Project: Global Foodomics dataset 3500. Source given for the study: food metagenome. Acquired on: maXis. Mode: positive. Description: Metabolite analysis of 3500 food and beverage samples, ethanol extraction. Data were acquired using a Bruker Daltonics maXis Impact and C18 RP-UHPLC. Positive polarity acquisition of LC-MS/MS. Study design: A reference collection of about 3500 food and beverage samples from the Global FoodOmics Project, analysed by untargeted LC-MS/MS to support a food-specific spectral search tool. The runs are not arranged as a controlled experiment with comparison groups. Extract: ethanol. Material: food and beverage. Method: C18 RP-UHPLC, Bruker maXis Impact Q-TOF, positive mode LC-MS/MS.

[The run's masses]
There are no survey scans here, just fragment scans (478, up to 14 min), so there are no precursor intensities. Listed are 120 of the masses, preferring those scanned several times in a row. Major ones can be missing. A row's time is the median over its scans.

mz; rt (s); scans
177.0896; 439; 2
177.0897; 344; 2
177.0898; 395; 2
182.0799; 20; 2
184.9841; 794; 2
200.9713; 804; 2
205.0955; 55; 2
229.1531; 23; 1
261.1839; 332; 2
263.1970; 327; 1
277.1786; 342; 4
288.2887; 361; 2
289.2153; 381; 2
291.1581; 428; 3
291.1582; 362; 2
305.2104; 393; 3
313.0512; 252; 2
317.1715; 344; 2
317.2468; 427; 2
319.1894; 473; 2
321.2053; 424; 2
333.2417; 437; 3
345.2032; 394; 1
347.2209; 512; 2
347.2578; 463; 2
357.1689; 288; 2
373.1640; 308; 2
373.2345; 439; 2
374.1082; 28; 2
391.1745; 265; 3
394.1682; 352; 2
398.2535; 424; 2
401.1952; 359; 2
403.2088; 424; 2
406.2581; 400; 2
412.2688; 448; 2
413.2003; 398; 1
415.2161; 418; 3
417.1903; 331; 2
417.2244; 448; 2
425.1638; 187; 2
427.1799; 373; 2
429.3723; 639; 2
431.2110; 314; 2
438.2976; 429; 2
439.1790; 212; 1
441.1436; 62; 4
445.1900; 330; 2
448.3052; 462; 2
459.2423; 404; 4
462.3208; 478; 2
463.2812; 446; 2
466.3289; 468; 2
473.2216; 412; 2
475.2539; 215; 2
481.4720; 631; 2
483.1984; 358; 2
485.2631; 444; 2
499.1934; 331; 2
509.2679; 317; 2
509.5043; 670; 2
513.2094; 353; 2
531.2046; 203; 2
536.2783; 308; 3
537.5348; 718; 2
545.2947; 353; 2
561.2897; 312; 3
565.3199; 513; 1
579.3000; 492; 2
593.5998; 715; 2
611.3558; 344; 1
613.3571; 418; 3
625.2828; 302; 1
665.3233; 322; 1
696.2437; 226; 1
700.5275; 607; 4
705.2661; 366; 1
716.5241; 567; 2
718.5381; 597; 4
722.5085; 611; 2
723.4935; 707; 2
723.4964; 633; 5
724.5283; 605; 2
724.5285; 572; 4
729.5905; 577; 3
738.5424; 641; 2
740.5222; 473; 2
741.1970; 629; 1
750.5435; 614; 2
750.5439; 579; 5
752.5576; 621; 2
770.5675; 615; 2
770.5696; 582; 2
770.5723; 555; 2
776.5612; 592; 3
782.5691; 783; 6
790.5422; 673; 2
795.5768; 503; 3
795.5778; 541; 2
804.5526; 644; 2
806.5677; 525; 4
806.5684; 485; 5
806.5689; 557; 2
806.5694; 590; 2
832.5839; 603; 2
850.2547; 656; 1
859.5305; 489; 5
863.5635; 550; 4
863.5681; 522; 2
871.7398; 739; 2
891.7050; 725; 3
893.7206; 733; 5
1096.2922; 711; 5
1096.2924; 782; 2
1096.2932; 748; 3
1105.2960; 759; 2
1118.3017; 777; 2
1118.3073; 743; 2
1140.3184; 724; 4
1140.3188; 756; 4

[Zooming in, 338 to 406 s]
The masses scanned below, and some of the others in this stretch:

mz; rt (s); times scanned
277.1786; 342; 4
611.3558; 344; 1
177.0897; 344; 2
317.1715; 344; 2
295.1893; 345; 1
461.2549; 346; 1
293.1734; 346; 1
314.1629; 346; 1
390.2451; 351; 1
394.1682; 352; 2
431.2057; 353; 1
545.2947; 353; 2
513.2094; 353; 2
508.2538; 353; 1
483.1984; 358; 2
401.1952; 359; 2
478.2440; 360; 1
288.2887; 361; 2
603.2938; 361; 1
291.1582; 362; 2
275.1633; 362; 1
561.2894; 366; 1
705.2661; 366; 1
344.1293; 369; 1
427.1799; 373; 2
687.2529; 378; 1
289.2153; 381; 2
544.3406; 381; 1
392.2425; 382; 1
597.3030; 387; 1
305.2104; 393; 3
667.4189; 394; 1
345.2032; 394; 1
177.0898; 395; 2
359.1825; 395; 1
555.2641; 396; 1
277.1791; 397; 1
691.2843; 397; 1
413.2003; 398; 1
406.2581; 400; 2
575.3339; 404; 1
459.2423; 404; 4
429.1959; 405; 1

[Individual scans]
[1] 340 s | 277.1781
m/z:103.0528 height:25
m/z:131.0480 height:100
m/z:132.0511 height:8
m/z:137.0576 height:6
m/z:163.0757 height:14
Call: Ion formula C17H25O3+; adduct and structure open. Estimated probability 1.00.
Annotated peaks:
- 103.0528 C8H7+
- 131.0480 C9H7O+
- 137.0576 C8H9O2+
- 163.0757 C10H11O2+

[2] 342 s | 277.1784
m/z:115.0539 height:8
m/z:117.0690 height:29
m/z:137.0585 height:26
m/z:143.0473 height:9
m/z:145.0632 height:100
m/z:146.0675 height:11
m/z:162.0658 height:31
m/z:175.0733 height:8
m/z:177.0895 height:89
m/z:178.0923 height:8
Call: Neutral formula C17H26O4 ([M+H-H2O]+); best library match 6-Gingerol, SMILES Oc1ccc(CCC(=O)CC(O)CCCCC)cc1OC. Compound class: Phenols.
Annotated peaks:
- 115.0539 C9H7+
- 117.0690 C9H9+
- 137.0585 C8H9O2+
- 143.0473 C10H7O+
- 145.0632 C10H9O+
- 175.0733 C11H11O2+
- 177.0895 C11H13O2+

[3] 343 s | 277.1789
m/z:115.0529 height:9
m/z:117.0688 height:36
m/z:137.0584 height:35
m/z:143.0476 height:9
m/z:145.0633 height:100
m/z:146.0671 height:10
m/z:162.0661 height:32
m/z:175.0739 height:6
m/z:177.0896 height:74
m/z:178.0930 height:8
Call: C17H26O4, seen as [M+H-H2O]+. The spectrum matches 6-Gingerol, CCCCCC(O)CC(=O)CCc1ccc(O)c(OC)c1 (MSI level 2). (Phenols).
Annotated peaks:
- 115.0529 C9H7+
- 117.0688 C9H9+
- 137.0584 C8H9O2+
- 143.0476 C10H7O+
- 145.0633 C10H9O+
- 175.0739 C11H11O2+
- 177.0896 C11H13O2+

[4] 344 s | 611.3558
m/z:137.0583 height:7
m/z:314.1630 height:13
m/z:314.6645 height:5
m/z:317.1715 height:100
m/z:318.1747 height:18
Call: Comes out with scan 2, and the two masses fit one molecule, C17H26O4, as [M+H-H2O]+ there and [2M+Na]+ here. The ion is then C34H52NaO8+.
Annotated peaks:
- 137.0583 C8H9O2+

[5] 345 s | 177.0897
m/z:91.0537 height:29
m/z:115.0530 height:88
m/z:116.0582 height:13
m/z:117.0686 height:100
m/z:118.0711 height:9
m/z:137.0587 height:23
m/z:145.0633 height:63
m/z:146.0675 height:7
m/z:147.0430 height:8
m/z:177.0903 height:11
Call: Ion formula C11H13O2+; adduct and structure open. Estimated probability 1.00.
Annotated peaks:
- 91.0537 C7H7+ (C4H6O2 lost)
- 115.0530 C9H7+ (C2H6O2 lost)
- 117.0686 C9H9+ (C2H4O2 lost)
- 137.0587 C8H9O2+ (C3H4 lost)
- 145.0633 C10H9O+ (CH4O lost)
- 147.0430 C9H7O2+ (C2H6 lost)
- 177.0903 C11H13O2+ precursor

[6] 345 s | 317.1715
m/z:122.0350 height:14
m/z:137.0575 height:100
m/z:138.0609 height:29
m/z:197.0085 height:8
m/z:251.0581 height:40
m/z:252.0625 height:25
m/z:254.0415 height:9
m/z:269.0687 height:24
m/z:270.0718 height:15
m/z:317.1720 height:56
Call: Ion formula C17H26NaO4+; adduct and structure open. This ion alone may not settle the call.

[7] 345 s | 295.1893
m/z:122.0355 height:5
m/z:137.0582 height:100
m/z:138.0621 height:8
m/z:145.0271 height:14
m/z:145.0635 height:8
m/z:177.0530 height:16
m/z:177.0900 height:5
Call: Elutes with scan 2, and the two masses fit one molecule, C17H26O4, as [M+H-H2O]+ there and [M+H]+ here. So this ion is probably C17H27O4+.
Annotated peaks:
- 137.0582 C8H9O2+
- 145.0271 C9H5O2+
- 145.0635 C10H9O+
- 177.0900 C11H13O2+
Ranked candidates for C17H26O4 [M+H]+:
- 6-Gingerol, CCCCCC(O)CC(=O)CCc1ccc(O)c(OC)c1 0.20
- something else 0.80

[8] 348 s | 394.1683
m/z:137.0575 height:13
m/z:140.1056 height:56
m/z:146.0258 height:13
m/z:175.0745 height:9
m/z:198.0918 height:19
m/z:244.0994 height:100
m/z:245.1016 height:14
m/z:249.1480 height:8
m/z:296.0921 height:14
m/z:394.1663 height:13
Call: Candidate ion formulas, none certain: C20H28NO5S+, score 0.36.

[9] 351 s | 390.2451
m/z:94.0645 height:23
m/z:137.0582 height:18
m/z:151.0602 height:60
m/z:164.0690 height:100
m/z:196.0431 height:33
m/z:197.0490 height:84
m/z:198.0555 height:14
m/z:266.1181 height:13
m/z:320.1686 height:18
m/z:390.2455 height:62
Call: Fragments with one fitting formula: 94.0645 C6H8N+. Candidate ion formulas, none certain: C23H36NO2S+, score 0.25.

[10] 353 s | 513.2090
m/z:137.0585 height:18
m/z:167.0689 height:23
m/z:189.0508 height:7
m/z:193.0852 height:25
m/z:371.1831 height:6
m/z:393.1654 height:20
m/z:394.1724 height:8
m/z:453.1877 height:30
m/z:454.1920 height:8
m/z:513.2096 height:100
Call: Tentatively COc1cc(CCC(CC(CCc2cc(OC)c(O)c(OC)c2)OC(C)=O)OC(C)=O)ccc1O (C26H34O9, [M+Na]+). Estimated probability 0.65. Likely class: Diarylheptanoids.
Annotated peaks:
- 137.0585 C8H9O2+
- 167.0689 C9H11O3+
- 189.0508 C9H10NaO3+
- 193.0852 C11H13O3+
- 513.2096 C26H34NaO9+ precursor
Ranked candidates for C26H34O9 [M+Na]+:
- COc1cc(CCC(CC(CCc2cc(OC)c(O)c(OC)c2)OC(C)=O)OC(C)=O)ccc1O 0.65
- something else 0.35

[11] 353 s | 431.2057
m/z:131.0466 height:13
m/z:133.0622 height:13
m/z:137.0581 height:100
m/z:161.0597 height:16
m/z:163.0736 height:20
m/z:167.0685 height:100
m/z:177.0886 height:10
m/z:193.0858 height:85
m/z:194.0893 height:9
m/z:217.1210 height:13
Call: Ion formula C24H31O7+; adduct and structure open. Estimated probability 1.00. Likely class: Diarylheptanoids.
Annotated peaks:
- 131.0466 C9H7O+
- 133.0622 C9H9O+
- 137.0581 C8H9O2+
- 161.0597 C10H9O2+
- 163.0736 C10H11O2+
- 167.0685 C9H11O3+
- 177.0886 C11H13O2+
- 193.0858 C11H13O3+
- 217.1210 C14H17O2+

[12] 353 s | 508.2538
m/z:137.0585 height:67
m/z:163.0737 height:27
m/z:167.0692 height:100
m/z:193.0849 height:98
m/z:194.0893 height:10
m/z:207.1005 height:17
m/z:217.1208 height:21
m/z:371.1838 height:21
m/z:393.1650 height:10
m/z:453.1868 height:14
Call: Appears at about the same time as scan 10, and the two masses fit one molecule, C26H34O9, as [M+Na]+ there and [M+NH4]+ here. Tentatively COc1cc(CCC(CC(CCc2cc(OC)c(O)c(OC)c2)OC(C)=O)OC(C)=O)ccc1O (C26H34O9, [M+NH4]+). Estimated probability 0.55. Likely class: Diarylheptanoids.
Annotated peaks:
- 137.0585 C8H9O2+
- 163.0737 C10H11O2+
- 167.0692 C9H11O3+
- 193.0849 C11H13O3+
- 207.1005 C12H15O3+
- 217.1208 C14H17O2+
- 371.1838 C22H27O5+
- 393.1650 C24H25O5+
Ranked candidates for C26H34O9 [M+NH4]+:
- COc1cc(CCC(CC(CCc2cc(OC)c(O)c(OC)c2)OC(C)=O)OC(C)=O)ccc1O 0.55
- something else 0.45

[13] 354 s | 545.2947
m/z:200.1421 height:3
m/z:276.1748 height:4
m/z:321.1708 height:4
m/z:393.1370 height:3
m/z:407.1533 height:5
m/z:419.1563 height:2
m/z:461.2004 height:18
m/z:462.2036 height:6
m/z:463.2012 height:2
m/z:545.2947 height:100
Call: Candidate ion formulas, none certain: C28H49O6S2+, score 0.13.

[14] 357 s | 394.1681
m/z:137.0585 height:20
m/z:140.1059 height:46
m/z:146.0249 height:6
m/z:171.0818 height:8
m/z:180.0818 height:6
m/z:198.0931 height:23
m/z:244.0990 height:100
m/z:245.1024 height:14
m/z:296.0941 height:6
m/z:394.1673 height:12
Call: Candidate ion formulas, none certain: C20H28NO5S+, score 0.51. The first would be C20H27NO5S as [M+H]+. Under C20H28NO5S+: fragments: 296.0941 C14H18NO4S+, 244.0990 C11H18NO3S+, 198.0931 C10H16NOS+, 180.0818 C10H14NS+, 171.0818 C9H15OS+, 146.0249 C5H8NO2S+, 140.1059 C8H14NO+, 137.0585 C8H9O2+.

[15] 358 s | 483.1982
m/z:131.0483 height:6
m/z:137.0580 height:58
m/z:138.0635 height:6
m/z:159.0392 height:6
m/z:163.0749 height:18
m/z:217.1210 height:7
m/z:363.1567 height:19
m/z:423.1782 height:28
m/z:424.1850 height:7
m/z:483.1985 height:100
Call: Tentatively Diacetoxy-1,7-bis-(4-hydroxy-3-methoxy-phenyl)heptane, COc1cc(CCC(CC(CCc2ccc(O)c(OC)c2)OC(C)=O)OC(C)=O)ccc1O (C25H32O8, [M+Na]+). Estimated probability 0.68. Likely class: Diarylheptanoids.
Annotated peaks:
- 131.0483 C9H7O+
- 137.0580 C8H9O2+
- 159.0392 C8H8NaO2+
- 163.0749 C10H11O2+
- 217.1210 C14H17O2+
- 483.1985 C25H32NaO8+ precursor
Ranked candidates for C25H32O8 [M+Na]+:
- Diacetoxy-1,7-bis-(4-hydroxy-3-methoxy-phenyl)heptane, COc1cc(CCC(CC(CCc2ccc(O)c(OC)c2)OC(C)=O)OC(C)=O)ccc1O 0.68
- something else 0.32

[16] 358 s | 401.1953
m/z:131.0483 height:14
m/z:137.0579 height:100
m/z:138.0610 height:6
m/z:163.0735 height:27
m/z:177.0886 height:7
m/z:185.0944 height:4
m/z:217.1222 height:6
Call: Ion formula C23H29O6+; adduct and structure open. Estimated probability 1.00. Likely class: Diarylheptanoids.
Annotated peaks:
- 131.0483 C9H7O+
- 137.0579 C8H9O2+
- 163.0735 C10H11O2+
- 177.0886 C11H13O2+
- 185.0944 C13H13O+
- 217.1222 C14H17O2+
Ranked candidates for C23H30O7 [M+H-H2O]+:
- COc1cc(CCC(O)CC(CCc2ccc(O)c(OC)c2)OC(C)=O)ccc1O 0.15
- something else 0.85

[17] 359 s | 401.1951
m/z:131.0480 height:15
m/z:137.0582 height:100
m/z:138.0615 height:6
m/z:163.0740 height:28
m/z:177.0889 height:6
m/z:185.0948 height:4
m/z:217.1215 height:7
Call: Ion formula C23H29O6+; adduct and structure open. Estimated probability 1.00. Likely class: Diarylheptanoids.
Annotated peaks:
- 131.0480 C9H7O+
- 137.0582 C8H9O2+
- 163.0740 C10H11O2+
- 177.0889 C11H13O2+
- 185.0948 C13H13O+
- 217.1215 C14H17O2+
Ranked candidates for C23H30O7 [M+H-H2O]+:
- COc1cc(CCC(O)CC(CCc2ccc(O)c(OC)c2)OC(C)=O)ccc1O 0.15
- something else 0.85

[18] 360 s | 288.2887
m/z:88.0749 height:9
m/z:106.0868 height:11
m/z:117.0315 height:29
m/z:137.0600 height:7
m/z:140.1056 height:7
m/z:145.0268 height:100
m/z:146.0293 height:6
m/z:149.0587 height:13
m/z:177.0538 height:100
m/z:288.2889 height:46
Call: Ion formula C17H38NO2+; adduct and structure open. Some main peaks are unassigned, so the spectrum may be mixed.

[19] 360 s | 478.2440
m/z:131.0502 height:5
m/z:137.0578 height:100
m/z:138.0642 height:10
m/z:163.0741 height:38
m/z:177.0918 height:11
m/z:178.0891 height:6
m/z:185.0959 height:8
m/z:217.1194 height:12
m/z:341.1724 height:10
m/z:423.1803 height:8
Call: Elutes with scan 15, and the two masses fit one molecule, C25H32O8, as [M+Na]+ there and [M+NH4]+ here. Tentatively Diacetoxy-1,7-bis-(4-hydroxy-3-methoxy-phenyl)heptane, COc1cc(CCC(CC(CCc2ccc(O)c(OC)c2)OC(C)=O)OC(C)=O)ccc1O (C25H32O8, [M+NH4]+). Estimated probability 0.60. Likely class: Diarylheptanoids.
Annotated peaks:
- 137.0578 C8H9O2+
- 163.0741 C10H11O2+
- 185.0959 C13H13O+
- 217.1194 C14H17O2+
- 341.1724 C21H25O4+
Ranked candidates for C25H32O8 [M+NH4]+:
- Diacetoxy-1,7-bis-(4-hydroxy-3-methoxy-phenyl)heptane, COc1cc(CCC(CC(CCc2ccc(O)c(OC)c2)OC(C)=O)OC(C)=O)ccc1O 0.60
- something else 0.40

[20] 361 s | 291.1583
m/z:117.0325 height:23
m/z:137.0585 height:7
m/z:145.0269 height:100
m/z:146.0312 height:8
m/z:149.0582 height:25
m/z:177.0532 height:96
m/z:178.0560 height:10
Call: Ion C17H23O4+, likely [M+H]+ of C17H22O4; structure open. Estimated probability 0.97.
Annotated peaks:
- 117.0325 C8H5O+
- 137.0585 C8H9O2+
- 145.0269 C9H5O2+
- 149.0582 C9H9O2+
- 177.0532 C10H9O3+
Ranked candidates for C17H22O4 [M+H]+:
- [6]-Dehydrogingerdione, CCCCCC(=O)CC(=O)C=Cc1ccc(O)c(OC)c1 0.33
- something else 0.67

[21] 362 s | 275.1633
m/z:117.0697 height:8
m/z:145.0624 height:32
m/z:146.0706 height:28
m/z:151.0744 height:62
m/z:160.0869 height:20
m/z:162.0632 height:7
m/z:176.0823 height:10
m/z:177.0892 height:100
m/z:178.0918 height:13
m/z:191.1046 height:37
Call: Ion formula C17H23O3+; adduct and structure open. Estimated probability 0.99.
Annotated peaks:
- 117.0697 C9H9+
- 145.0624 C10H9O+
- 151.0744 C9H11O2+
- 177.0892 C11H13O2+ (C6H10O lost)
- 191.1046 C12H15O2+ (C5H8O lost)

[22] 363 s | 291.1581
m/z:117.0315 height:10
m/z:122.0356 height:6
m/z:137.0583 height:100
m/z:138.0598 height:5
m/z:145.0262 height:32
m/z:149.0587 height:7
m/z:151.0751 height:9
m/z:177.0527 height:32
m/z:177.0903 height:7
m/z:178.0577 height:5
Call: Ion C17H23O4+, likely [M+H]+ of C17H22O4; structure open. Estimated probability 0.90.
Annotated peaks:
- 117.0315 C8H5O+
- 137.0583 C8H9O2+
- 145.0262 C9H5O2+
- 149.0587 C9H9O2+
- 151.0751 C9H11O2+
- 177.0527 C10H9O3+
- 177.0903 C11H13O2+
Ranked candidates for C17H22O4 [M+H]+:
- [6]-Dehydrogingerdione, CCCCCC(=O)CC(=O)C=Cc1ccc(O)c(OC)c1 0.26
- COc1cc(C=CC(=O)CC(=O)CC(C)(C)C)ccc1O 0.05
- something else 0.69

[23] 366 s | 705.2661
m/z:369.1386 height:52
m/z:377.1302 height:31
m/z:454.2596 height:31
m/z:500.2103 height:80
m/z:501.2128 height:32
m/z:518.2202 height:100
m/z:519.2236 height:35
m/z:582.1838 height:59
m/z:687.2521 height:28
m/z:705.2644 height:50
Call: Losses from the precursor: H2O to 687.2521. Candidate ion formulas, none certain: C37H41N2O12+, score 0.18.

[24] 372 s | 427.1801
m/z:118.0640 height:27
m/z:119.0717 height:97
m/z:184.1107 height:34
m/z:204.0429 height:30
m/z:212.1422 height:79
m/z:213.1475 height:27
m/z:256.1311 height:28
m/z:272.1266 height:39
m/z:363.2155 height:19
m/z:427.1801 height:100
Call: Candidate ion formulas, none certain: C22H27N4O3S+, score 0.18.

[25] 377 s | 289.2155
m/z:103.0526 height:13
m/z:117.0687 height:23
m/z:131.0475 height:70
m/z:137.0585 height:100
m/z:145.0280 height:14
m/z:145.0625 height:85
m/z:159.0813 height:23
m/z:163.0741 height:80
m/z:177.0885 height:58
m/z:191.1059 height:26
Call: Ion formula C19H29O2+; adduct and structure open. Estimated probability 1.00.
Annotated peaks:
- 103.0526 C8H7+
- 117.0687 C9H9+
- 131.0475 C9H7O+
- 137.0585 C8H9O2+
- 145.0625 C10H9O+
- 163.0741 C10H11O2+
- 177.0885 C11H13O2+
- 191.1059 C12H15O2+ (C7H14 lost)

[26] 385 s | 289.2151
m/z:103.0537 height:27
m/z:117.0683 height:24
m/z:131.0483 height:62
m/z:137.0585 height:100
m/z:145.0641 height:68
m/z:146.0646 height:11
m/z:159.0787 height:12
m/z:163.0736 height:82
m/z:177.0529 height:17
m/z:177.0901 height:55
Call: Ion formula C19H29O2+; adduct and structure open. Estimated probability 1.00.
Annotated peaks:
- 103.0537 C8H7+
- 117.0683 C9H9+
- 131.0483 C9H7O+
- 137.0585 C8H9O2+
- 145.0641 C10H9O+
- 159.0787 C11H11O+
- 163.0736 C10H11O2+
- 177.0901 C11H13O2+

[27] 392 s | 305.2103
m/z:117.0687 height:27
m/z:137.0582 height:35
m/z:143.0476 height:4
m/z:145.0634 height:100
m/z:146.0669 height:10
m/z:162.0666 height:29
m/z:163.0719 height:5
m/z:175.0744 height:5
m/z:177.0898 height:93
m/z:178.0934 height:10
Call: Likely 8-Gingerol, CCCCCCCC(O)CC(=O)CCc1ccc(O)c(OC)c1 (C19H30O4, [M+H-H2O]+). Estimated probability 0.73. Likely class: Phenols.
Annotated peaks:
- 117.0687 C9H9+
- 137.0582 C8H9O2+
- 143.0476 C10H7O+
- 145.0634 C10H9O+
- 175.0744 C11H11O2+
- 177.0898 C11H13O2+
Ranked candidates for C19H30O4 [M+H-H2O]+:
- 8-Gingerol, CCCCCCCC(O)CC(=O)CCc1ccc(O)c(OC)c1 0.73
- something else 0.27

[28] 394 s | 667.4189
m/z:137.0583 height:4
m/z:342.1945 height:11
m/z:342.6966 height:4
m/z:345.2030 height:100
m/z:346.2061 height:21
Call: Elutes with scan 27, and together they fit one molecule, C19H30O4, as [M+H-H2O]+ there and [2M+Na]+ here. That would make the ion C38H60NaO8+.
Annotated peaks:
- 137.0583 C8H9O2+

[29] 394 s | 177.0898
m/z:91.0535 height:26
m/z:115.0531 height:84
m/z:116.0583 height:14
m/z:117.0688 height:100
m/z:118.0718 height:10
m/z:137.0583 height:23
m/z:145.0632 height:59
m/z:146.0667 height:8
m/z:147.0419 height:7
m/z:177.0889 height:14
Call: Ion formula C11H13O2+; adduct and structure open. May be an in-source fragment. Estimated probability 1.00.
Annotated peaks:
- 91.0535 C7H7+ (C4H6O2 lost)
- 115.0531 C9H7+ (C2H6O2 lost)
- 117.0688 C9H9+ (C2H4O2 lost)
- 137.0583 C8H9O2+ (C3H4 lost)
- 145.0632 C10H9O+ (CH4O lost)
- 147.0419 C9H7O2+ (C2H6 lost)
- 177.0889 C11H13O2+ precursor

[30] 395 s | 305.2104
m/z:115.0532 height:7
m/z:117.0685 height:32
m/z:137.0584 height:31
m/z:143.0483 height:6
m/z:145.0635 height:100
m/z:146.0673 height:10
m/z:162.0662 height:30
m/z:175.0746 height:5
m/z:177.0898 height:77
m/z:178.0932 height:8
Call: Likely 8-Gingerol, CCCCCCCC(O)CC(=O)CCc1ccc(O)c(OC)c1 (C19H30O4, [M+H-H2O]+). Estimated probability 0.73. Likely class: Phenols.
Annotated peaks:
- 115.0532 C9H7+
- 117.0685 C9H9+
- 137.0584 C8H9O2+
- 143.0483 C10H7O+
- 145.0635 C10H9O+
- 175.0746 C11H11O2+
- 177.0898 C11H13O2+
Ranked candidates for C19H30O4 [M+H-H2O]+:
- 8-Gingerol, CCCCCCCC(O)CC(=O)CCc1ccc(O)c(OC)c1 0.73
- something else 0.27

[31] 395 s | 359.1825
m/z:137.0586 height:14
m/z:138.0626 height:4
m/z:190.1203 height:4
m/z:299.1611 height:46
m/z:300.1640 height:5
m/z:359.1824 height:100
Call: Ion C19H28NaO5+, likely [M+Na]+ of C19H28O5; structure open. Estimated probability 0.99.
Annotated peaks:
- 137.0586 C8H9O2+
- 359.1824 C19H28NaO5+ precursor
Ranked candidates for C19H28O5 [M+Na]+:
- [6]-Gingerol monoacetate, CCCCCC(CC(=O)CCc1ccc(O)c(OC)c1)OC(C)=O 0.43
- something else 0.57

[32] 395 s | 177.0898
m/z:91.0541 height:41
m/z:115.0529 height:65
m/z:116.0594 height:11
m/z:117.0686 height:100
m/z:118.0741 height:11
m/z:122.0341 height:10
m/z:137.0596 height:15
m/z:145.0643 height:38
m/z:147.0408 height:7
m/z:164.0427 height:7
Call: Ion formula C11H13O2+; adduct and structure open. May be an in-source fragment. Estimated probability 1.00.
Annotated peaks:
- 91.0541 C7H7+ (C4H6O2 lost)
- 115.0529 C9H7+ (C2H6O2 lost)
- 117.0686 C9H9+ (C2H4O2 lost)
- 137.0596 C8H9O2+ (C3H4 lost)
- 145.0643 C10H9O+ (CH4O lost)

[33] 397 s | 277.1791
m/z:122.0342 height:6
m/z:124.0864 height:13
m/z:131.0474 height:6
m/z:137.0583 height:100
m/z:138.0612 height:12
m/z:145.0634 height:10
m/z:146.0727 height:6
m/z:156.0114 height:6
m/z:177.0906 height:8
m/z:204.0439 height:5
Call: Ion formula C17H25O3+; adduct and structure open. Estimated probability 1.00. Likely class: Phenols.
Annotated peaks:
- 131.0474 C9H7O+
- 137.0583 C8H9O2+
- 145.0634 C10H9O+
- 177.0906 C11H13O2+

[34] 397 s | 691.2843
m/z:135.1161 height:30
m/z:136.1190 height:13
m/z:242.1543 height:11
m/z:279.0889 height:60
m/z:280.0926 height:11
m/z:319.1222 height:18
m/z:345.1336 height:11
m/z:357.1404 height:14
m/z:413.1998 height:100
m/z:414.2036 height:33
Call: Fragments with one fitting formula: 135.1161 C10H15+.

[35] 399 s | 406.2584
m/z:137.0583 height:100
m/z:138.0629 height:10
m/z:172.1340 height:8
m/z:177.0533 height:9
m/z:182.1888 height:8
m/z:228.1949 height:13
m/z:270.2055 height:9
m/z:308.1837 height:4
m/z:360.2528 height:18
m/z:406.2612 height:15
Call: Ion C23H36NO5+, likely [M+H]+ of C23H35NO5; structure open. Estimated probability 0.98.
Annotated peaks:
- 137.0583 C8H9O2+
- 177.0533 C10H9O3+
- 182.1888 C12H24N+
- 228.1949 C13H26NO2+
- 270.2055 C15H28NO3+
- 308.1837 C17H26NO4+ (C6H10O lost)
- 360.2528 C22H34NO3+ (CH2O2 lost)

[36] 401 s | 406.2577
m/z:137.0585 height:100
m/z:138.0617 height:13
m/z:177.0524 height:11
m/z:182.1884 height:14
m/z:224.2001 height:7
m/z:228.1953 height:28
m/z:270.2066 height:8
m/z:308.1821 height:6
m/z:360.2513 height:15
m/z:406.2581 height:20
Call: Ion C23H36NO5+, likely [M+H]+ of C23H35NO5; structure open. Estimated probability 0.98.
Annotated peaks:
- 137.0585 C8H9O2+
- 177.0524 C10H9O3+
- 182.1884 C12H24N+
- 224.2001 C14H26NO+
- 228.1953 C13H26NO2+
- 270.2066 C15H28NO3+
- 308.1821 C17H26NO4+ (C6H10O lost)
- 360.2513 C22H34NO3+ (CH2O2 lost)
- 406.2581 C23H36NO5+ precursor

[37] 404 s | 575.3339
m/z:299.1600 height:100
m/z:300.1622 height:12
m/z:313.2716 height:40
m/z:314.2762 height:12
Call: Ion formula C34H48NaO6+; adduct and structure open. Estimated probability 0.94.
Annotated peaks:
- 313.2716 C19H37O3+

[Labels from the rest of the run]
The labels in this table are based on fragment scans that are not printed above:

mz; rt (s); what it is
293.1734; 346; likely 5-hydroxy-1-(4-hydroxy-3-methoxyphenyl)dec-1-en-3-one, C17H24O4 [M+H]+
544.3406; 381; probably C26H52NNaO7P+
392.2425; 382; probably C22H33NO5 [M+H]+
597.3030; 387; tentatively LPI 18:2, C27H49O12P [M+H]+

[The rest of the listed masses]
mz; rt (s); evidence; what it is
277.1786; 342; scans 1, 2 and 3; putatively 6-Gingerol, C17H26O4 [M+H-H2O]+
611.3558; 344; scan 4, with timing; probably [2M+Na]+ of the molecule that gives 277.1786 (putatively 6-Gingerol)
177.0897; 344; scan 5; C11H13O2+
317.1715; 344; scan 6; probably C17H26NaO4+
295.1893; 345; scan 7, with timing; probably [M+H]+ of the molecule that gives 277.1786 (putatively 6-Gingerol)
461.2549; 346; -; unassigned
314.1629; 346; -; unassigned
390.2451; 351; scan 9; unassigned
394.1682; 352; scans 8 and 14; unassigned
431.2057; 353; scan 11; C24H31O7+
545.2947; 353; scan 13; unassigned
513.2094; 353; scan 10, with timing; probably [M+Na]+ of the molecule that gives 508.2538 (C26H34O9)
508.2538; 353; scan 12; tentatively COc1cc(CCC(CC(CCc2cc(OC)c(O)c(OC)c2)OC(C)=O)OC(C)=O)ccc1O, C26H34O9 [M+NH4]+
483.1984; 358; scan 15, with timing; probably [M+Na]+ of the molecule that gives 478.2440 (C25H32O8)
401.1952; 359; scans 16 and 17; C23H29O6+
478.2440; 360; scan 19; tentatively Diacetoxy-1,7-bis-(4-hydroxy-3-methoxy-phenyl)heptane, C25H32O8 [M+NH4]+
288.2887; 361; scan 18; probably C17H38NO2+ (the spectrum may be mixed)
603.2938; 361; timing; probably [2M+Na]+ of the molecule that gives 291.1582 (C17H22O4)
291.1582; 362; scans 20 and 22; probably C17H22O4 [M+H]+
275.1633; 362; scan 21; C17H23O3+
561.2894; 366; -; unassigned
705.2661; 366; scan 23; unassigned
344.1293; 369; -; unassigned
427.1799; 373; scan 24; unassigned
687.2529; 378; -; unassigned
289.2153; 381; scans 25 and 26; C19H29O2+
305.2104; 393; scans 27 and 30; likely 8-Gingerol, C19H30O4 [M+H-H2O]+
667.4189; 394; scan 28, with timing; probably [2M+Na]+ of the molecule that gives 305.2104 (likely 8-Gingerol)
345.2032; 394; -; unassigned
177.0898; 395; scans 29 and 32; C11H13O2+
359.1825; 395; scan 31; probably C19H28O5 [M+Na]+
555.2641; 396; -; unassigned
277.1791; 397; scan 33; C17H25O3+
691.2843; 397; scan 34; unassigned
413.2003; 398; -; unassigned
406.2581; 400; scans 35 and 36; probably C23H35NO5 [M+H]+
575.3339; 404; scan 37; C34H48NaO6+
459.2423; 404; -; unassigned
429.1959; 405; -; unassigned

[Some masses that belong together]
- At 342 s, 3 masses probably come from one molecule, putatively 6-Gingerol (C17H26O4): 277.1786 [M+H-H2O]+, 295.1893 [M+H]+ and 611.3558 [2M+Na]+.
- At 353 s, 2 masses probably come from one molecule, tentatively COc1cc(CCC(CC(CCc2cc(OC)c(O)c(OC)c2)OC(C)=O)OC(C)=O)ccc1O (C26H34O9): 508.2538 [M+NH4]+ and 513.2094 [M+Na]+.
- At 360 s, 2 masses probably come from one molecule, tentatively Diacetoxy-1,7-bis-(4-hydroxy-3-methoxy-phenyl)heptane (C25H32O8): 478.2440 [M+NH4]+ and 483.1984 [M+Na]+.
- At 362 s, 2 masses probably come from one molecule, C17H22O4: 291.1582 [M+H]+ and 603.2938 [2M+Na]+.
- At 393 s, 2 masses probably come from one molecule, likely 8-Gingerol (C19H30O4): 305.2104 [M+H-H2O]+ and 667.4189 [2M+Na]+.